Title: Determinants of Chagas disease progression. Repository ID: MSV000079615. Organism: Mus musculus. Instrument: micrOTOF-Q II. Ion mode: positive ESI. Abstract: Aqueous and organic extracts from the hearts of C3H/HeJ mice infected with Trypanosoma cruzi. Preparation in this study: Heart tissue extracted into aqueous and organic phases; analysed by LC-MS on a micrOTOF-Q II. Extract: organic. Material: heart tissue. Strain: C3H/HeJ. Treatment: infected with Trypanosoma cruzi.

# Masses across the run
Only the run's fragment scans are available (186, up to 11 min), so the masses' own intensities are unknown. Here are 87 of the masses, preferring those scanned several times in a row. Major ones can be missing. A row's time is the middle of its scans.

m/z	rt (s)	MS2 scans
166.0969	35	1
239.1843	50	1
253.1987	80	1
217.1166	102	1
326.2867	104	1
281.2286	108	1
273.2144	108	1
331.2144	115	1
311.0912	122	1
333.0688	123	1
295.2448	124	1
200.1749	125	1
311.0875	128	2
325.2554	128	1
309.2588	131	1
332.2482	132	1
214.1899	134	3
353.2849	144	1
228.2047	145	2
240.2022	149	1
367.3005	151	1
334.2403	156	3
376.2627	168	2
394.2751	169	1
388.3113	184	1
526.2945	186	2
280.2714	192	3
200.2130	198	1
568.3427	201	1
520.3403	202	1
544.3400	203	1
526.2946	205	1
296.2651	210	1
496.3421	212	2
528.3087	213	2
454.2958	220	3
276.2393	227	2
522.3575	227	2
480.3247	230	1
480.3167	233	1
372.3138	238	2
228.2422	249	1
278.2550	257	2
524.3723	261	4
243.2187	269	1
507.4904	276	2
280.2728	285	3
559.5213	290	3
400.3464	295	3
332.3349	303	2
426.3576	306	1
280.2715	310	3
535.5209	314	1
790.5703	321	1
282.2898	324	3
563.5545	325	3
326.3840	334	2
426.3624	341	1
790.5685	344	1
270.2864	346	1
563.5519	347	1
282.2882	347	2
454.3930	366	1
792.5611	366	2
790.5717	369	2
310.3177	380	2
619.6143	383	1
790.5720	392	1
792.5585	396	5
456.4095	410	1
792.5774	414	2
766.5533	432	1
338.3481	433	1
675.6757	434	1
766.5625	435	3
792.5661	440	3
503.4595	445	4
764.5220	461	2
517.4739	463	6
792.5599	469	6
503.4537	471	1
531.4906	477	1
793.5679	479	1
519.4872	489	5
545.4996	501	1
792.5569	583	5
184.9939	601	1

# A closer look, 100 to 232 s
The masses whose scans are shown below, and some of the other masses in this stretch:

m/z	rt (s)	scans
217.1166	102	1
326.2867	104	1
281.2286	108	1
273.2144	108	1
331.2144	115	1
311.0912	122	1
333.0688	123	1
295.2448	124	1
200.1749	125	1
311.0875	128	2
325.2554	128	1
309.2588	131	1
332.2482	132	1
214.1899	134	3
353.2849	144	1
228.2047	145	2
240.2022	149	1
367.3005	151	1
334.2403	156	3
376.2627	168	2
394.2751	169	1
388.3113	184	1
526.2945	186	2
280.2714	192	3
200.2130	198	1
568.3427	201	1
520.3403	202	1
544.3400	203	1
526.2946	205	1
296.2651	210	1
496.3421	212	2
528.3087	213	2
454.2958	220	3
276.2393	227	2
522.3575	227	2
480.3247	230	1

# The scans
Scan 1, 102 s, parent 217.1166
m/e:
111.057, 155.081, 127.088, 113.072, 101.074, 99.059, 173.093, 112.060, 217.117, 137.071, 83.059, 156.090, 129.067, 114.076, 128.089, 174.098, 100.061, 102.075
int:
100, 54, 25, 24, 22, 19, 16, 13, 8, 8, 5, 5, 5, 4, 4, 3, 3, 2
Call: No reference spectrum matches. No formula scored well.

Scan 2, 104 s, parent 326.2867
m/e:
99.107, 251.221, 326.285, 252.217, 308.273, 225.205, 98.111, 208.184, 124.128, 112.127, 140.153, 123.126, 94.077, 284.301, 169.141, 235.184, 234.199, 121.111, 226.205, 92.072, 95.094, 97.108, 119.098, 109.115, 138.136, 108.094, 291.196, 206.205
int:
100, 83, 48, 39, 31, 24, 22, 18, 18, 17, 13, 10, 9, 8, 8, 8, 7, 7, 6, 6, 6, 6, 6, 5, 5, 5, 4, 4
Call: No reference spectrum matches. No formula scored well. Neutral losses: H2O to 308.273.

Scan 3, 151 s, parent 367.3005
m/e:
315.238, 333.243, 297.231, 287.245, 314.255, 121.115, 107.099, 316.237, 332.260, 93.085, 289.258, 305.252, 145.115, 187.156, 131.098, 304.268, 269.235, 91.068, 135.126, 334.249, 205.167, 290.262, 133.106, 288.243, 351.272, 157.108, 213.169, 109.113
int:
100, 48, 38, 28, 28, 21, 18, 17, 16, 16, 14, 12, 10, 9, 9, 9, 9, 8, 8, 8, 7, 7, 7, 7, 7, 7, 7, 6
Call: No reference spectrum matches. No formula scored well. Neutral losses: H2O + NH3 to 332.260.

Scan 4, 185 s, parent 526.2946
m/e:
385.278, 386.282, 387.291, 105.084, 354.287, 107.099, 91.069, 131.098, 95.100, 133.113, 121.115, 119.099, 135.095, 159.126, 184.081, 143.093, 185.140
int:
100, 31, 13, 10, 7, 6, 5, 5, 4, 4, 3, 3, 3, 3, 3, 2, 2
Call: Lipid: LPE 22:6 (C27H44NO7P, [M+H]+).
Fragment ions: 385.278 C25H37O3+ (loss of C2H8NO4P); 387.291 C25H39O3+ (loss of C2H6NO4P)

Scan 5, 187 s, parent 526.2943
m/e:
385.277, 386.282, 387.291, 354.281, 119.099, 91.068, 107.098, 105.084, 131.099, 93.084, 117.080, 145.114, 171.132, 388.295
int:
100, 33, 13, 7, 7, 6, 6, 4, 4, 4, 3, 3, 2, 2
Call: Fragments are those of a lysophosphatidylethanolamine. Mass fits LPE 22:6, C27H44NO7P, as [M+H]+. Double-bond position and branching are not determined.
Fragment ions: 385.277 C25H37O3+ (loss of C2H8NO4P); 387.291 C25H39O3+ (loss of C2H6NO4P)

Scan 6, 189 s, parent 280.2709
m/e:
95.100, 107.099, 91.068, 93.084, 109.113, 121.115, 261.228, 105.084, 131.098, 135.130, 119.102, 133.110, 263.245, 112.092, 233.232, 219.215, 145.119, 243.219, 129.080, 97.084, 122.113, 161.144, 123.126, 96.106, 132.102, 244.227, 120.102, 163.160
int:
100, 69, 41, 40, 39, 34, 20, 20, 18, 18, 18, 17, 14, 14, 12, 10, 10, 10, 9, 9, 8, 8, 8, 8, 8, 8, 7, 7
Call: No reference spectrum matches. No formula scored well. Neutral losses: NH3 to 263.245.

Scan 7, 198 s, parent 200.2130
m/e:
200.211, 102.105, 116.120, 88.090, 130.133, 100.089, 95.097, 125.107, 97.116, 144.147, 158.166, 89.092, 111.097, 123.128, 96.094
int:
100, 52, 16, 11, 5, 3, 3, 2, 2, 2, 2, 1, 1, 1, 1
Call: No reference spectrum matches. No formula scored well.

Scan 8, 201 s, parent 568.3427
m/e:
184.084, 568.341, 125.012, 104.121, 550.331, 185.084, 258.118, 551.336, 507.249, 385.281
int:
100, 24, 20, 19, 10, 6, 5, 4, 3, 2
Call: Composition C30H51NO7P+; not identified further. A better scan would help confirm this. Much of the strong signal is not assigned to this ion.

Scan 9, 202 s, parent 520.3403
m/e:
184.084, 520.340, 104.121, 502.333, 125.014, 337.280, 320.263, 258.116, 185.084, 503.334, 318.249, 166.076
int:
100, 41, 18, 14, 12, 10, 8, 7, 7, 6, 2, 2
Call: Best ion formula, uncertain: C26H51NO7P+. A better scan would help confirm this. Much of the strong signal is not assigned to this ion.

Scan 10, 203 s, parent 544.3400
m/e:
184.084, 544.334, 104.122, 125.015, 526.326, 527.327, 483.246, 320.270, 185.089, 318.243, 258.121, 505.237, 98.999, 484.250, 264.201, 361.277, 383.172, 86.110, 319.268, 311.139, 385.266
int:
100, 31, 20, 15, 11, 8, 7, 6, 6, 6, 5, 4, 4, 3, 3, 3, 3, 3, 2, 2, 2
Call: Likely the lipid LPC 20:4 (C28H50NO7P, [M+H]+). A better scan would help confirm this. (p = 0.74).
Fragment ions: 318.243 C20H32NO2+; 526.326 C28H49NO6P+ (loss of H2O); 544.334 C28H51NO7P+ (precursor)

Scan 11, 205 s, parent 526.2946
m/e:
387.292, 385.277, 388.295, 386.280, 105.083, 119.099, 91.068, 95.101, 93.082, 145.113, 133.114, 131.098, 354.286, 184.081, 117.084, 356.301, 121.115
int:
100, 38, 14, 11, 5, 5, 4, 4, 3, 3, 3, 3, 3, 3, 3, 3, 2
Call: lysophosphatidylethanolamine; LPE 22:6; C27H44NO7P; [M+H]+.
Fragment ions: 385.277 C25H37O3+ (loss of C2H8NO4P); 387.292 C25H39O3+ (loss of C2H6NO4P)

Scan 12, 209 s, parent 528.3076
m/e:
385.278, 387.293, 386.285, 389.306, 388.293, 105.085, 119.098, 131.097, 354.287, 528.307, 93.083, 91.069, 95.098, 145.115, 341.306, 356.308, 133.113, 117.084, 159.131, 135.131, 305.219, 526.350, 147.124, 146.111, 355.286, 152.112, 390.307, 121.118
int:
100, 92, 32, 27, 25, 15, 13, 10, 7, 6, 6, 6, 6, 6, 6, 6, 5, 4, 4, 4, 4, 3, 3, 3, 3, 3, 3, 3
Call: Tentatively the lipid LPE 22:5 (C27H46NO7P, [M+H]+). A better scan would help confirm this. (p = 0.70).
Fragment ions: 341.306 C21H41O3+ (loss of C6H6NO4P); 385.278 C25H37O3+; 386.285 C21H41NO3P+ (loss of C6H6O4); 387.293 C25H39O3+ (loss of C2H8NO4P); 389.306 C25H41O3+ (loss of C2H6NO4P); 528.307 C27H47NO7P+ (precursor)

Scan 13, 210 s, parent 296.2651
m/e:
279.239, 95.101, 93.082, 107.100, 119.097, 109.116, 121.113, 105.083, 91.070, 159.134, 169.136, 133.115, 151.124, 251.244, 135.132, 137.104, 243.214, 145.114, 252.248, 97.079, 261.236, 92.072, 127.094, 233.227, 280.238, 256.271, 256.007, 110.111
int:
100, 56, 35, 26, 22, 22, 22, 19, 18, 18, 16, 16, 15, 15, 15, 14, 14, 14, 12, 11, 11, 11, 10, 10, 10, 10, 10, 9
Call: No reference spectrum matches. No formula scored well. Neutral losses: NH3 to 279.239, CH3NO to 251.244.

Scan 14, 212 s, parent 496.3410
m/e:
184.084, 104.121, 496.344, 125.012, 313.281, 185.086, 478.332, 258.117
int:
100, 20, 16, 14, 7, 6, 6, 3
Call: Composition C24H51NO7P+; not identified further. A better scan would help confirm this. (p = 0.91).
Fragment ions: 478.332 C24H49NO6P+ (loss of H2O); 496.344 C24H51NO7P+ (precursor)

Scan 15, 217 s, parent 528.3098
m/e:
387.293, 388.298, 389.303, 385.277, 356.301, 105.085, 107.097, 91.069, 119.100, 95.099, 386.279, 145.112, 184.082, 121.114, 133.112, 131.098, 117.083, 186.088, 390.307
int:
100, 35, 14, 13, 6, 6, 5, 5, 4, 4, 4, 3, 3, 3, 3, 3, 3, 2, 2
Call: Lipid: LPE 22:5 (C27H46NO7P, [M+H]+).
Fragment ions: 385.277 C25H37O3+; 387.293 C25H39O3+ (loss of C2H8NO4P)

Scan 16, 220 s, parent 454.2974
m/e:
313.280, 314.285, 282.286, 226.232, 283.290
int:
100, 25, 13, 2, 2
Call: Composition C21H45NO7P+; not identified further. A better scan would help confirm this.

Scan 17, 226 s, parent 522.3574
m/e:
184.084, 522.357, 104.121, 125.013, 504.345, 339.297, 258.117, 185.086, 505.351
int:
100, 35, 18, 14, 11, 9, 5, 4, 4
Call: Composition C26H53NO7P+; not identified further. A better scan would help confirm this. (p = 0.91).
Fragment ions: 504.345 C26H51NO6P+ (loss of H2O); 522.357 C26H53NO7P+ (precursor)

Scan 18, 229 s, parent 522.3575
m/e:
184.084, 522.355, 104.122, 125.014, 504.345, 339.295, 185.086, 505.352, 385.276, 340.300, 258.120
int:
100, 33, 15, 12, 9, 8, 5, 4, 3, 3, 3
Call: Composition C26H53NO7P+; not identified further. A better scan would help confirm this. (p = 0.91).
Fragment ions: 504.345 C26H51NO6P+ (loss of H2O); 522.355 C26H53NO7P+ (precursor)

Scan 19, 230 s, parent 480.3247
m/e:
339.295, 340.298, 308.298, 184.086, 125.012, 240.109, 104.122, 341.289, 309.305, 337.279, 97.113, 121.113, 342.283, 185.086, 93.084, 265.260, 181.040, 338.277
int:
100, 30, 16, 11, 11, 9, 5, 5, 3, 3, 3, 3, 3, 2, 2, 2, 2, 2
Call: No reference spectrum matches. Formula candidates: C27H47NO4P+, score 0.69. The first would be C27H46NO4P as [M+H]+. Assuming C27H47NO4P+: peaks explained: 341.289 C24H37O+, 308.298 C20H38NO+.

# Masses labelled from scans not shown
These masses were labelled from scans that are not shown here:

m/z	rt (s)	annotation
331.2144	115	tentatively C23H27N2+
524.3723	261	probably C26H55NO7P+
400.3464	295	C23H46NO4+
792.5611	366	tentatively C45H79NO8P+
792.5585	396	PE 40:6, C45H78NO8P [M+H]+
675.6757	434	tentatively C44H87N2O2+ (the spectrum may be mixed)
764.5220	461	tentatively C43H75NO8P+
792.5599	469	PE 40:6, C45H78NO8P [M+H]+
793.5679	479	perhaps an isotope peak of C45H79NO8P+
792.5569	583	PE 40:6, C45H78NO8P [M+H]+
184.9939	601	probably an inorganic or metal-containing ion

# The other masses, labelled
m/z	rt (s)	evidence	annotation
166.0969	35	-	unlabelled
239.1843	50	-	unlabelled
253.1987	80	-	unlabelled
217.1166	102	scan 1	unlabelled
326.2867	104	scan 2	unlabelled
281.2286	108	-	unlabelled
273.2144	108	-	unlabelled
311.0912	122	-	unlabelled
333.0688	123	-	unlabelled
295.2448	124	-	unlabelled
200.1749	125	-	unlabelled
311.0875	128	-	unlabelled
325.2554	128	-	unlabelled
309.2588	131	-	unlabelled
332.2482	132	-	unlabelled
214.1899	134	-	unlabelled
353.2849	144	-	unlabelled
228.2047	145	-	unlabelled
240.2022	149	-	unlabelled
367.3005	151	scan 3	unlabelled
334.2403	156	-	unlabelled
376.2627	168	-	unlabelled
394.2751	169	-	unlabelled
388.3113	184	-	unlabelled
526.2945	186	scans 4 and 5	LPE 22:6, C27H44NO7P [M+H]+
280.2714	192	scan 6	unlabelled
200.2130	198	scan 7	unlabelled
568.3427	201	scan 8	probably C30H51NO7P+ (the spectrum may be mixed)
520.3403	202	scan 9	tentatively C26H51NO7P+ (the spectrum may be mixed)
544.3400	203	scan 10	likely LPC 20:4, C28H50NO7P [M+H]+
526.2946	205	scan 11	LPE 22:6, C27H44NO7P [M+H]+
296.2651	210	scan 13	unlabelled
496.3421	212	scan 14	probably C24H51NO7P+
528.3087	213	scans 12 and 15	LPE 22:5, C27H46NO7P [M+H]+
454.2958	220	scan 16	probably C21H45NO7P+
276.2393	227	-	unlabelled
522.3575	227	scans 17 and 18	probably C26H53NO7P+
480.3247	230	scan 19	unlabelled
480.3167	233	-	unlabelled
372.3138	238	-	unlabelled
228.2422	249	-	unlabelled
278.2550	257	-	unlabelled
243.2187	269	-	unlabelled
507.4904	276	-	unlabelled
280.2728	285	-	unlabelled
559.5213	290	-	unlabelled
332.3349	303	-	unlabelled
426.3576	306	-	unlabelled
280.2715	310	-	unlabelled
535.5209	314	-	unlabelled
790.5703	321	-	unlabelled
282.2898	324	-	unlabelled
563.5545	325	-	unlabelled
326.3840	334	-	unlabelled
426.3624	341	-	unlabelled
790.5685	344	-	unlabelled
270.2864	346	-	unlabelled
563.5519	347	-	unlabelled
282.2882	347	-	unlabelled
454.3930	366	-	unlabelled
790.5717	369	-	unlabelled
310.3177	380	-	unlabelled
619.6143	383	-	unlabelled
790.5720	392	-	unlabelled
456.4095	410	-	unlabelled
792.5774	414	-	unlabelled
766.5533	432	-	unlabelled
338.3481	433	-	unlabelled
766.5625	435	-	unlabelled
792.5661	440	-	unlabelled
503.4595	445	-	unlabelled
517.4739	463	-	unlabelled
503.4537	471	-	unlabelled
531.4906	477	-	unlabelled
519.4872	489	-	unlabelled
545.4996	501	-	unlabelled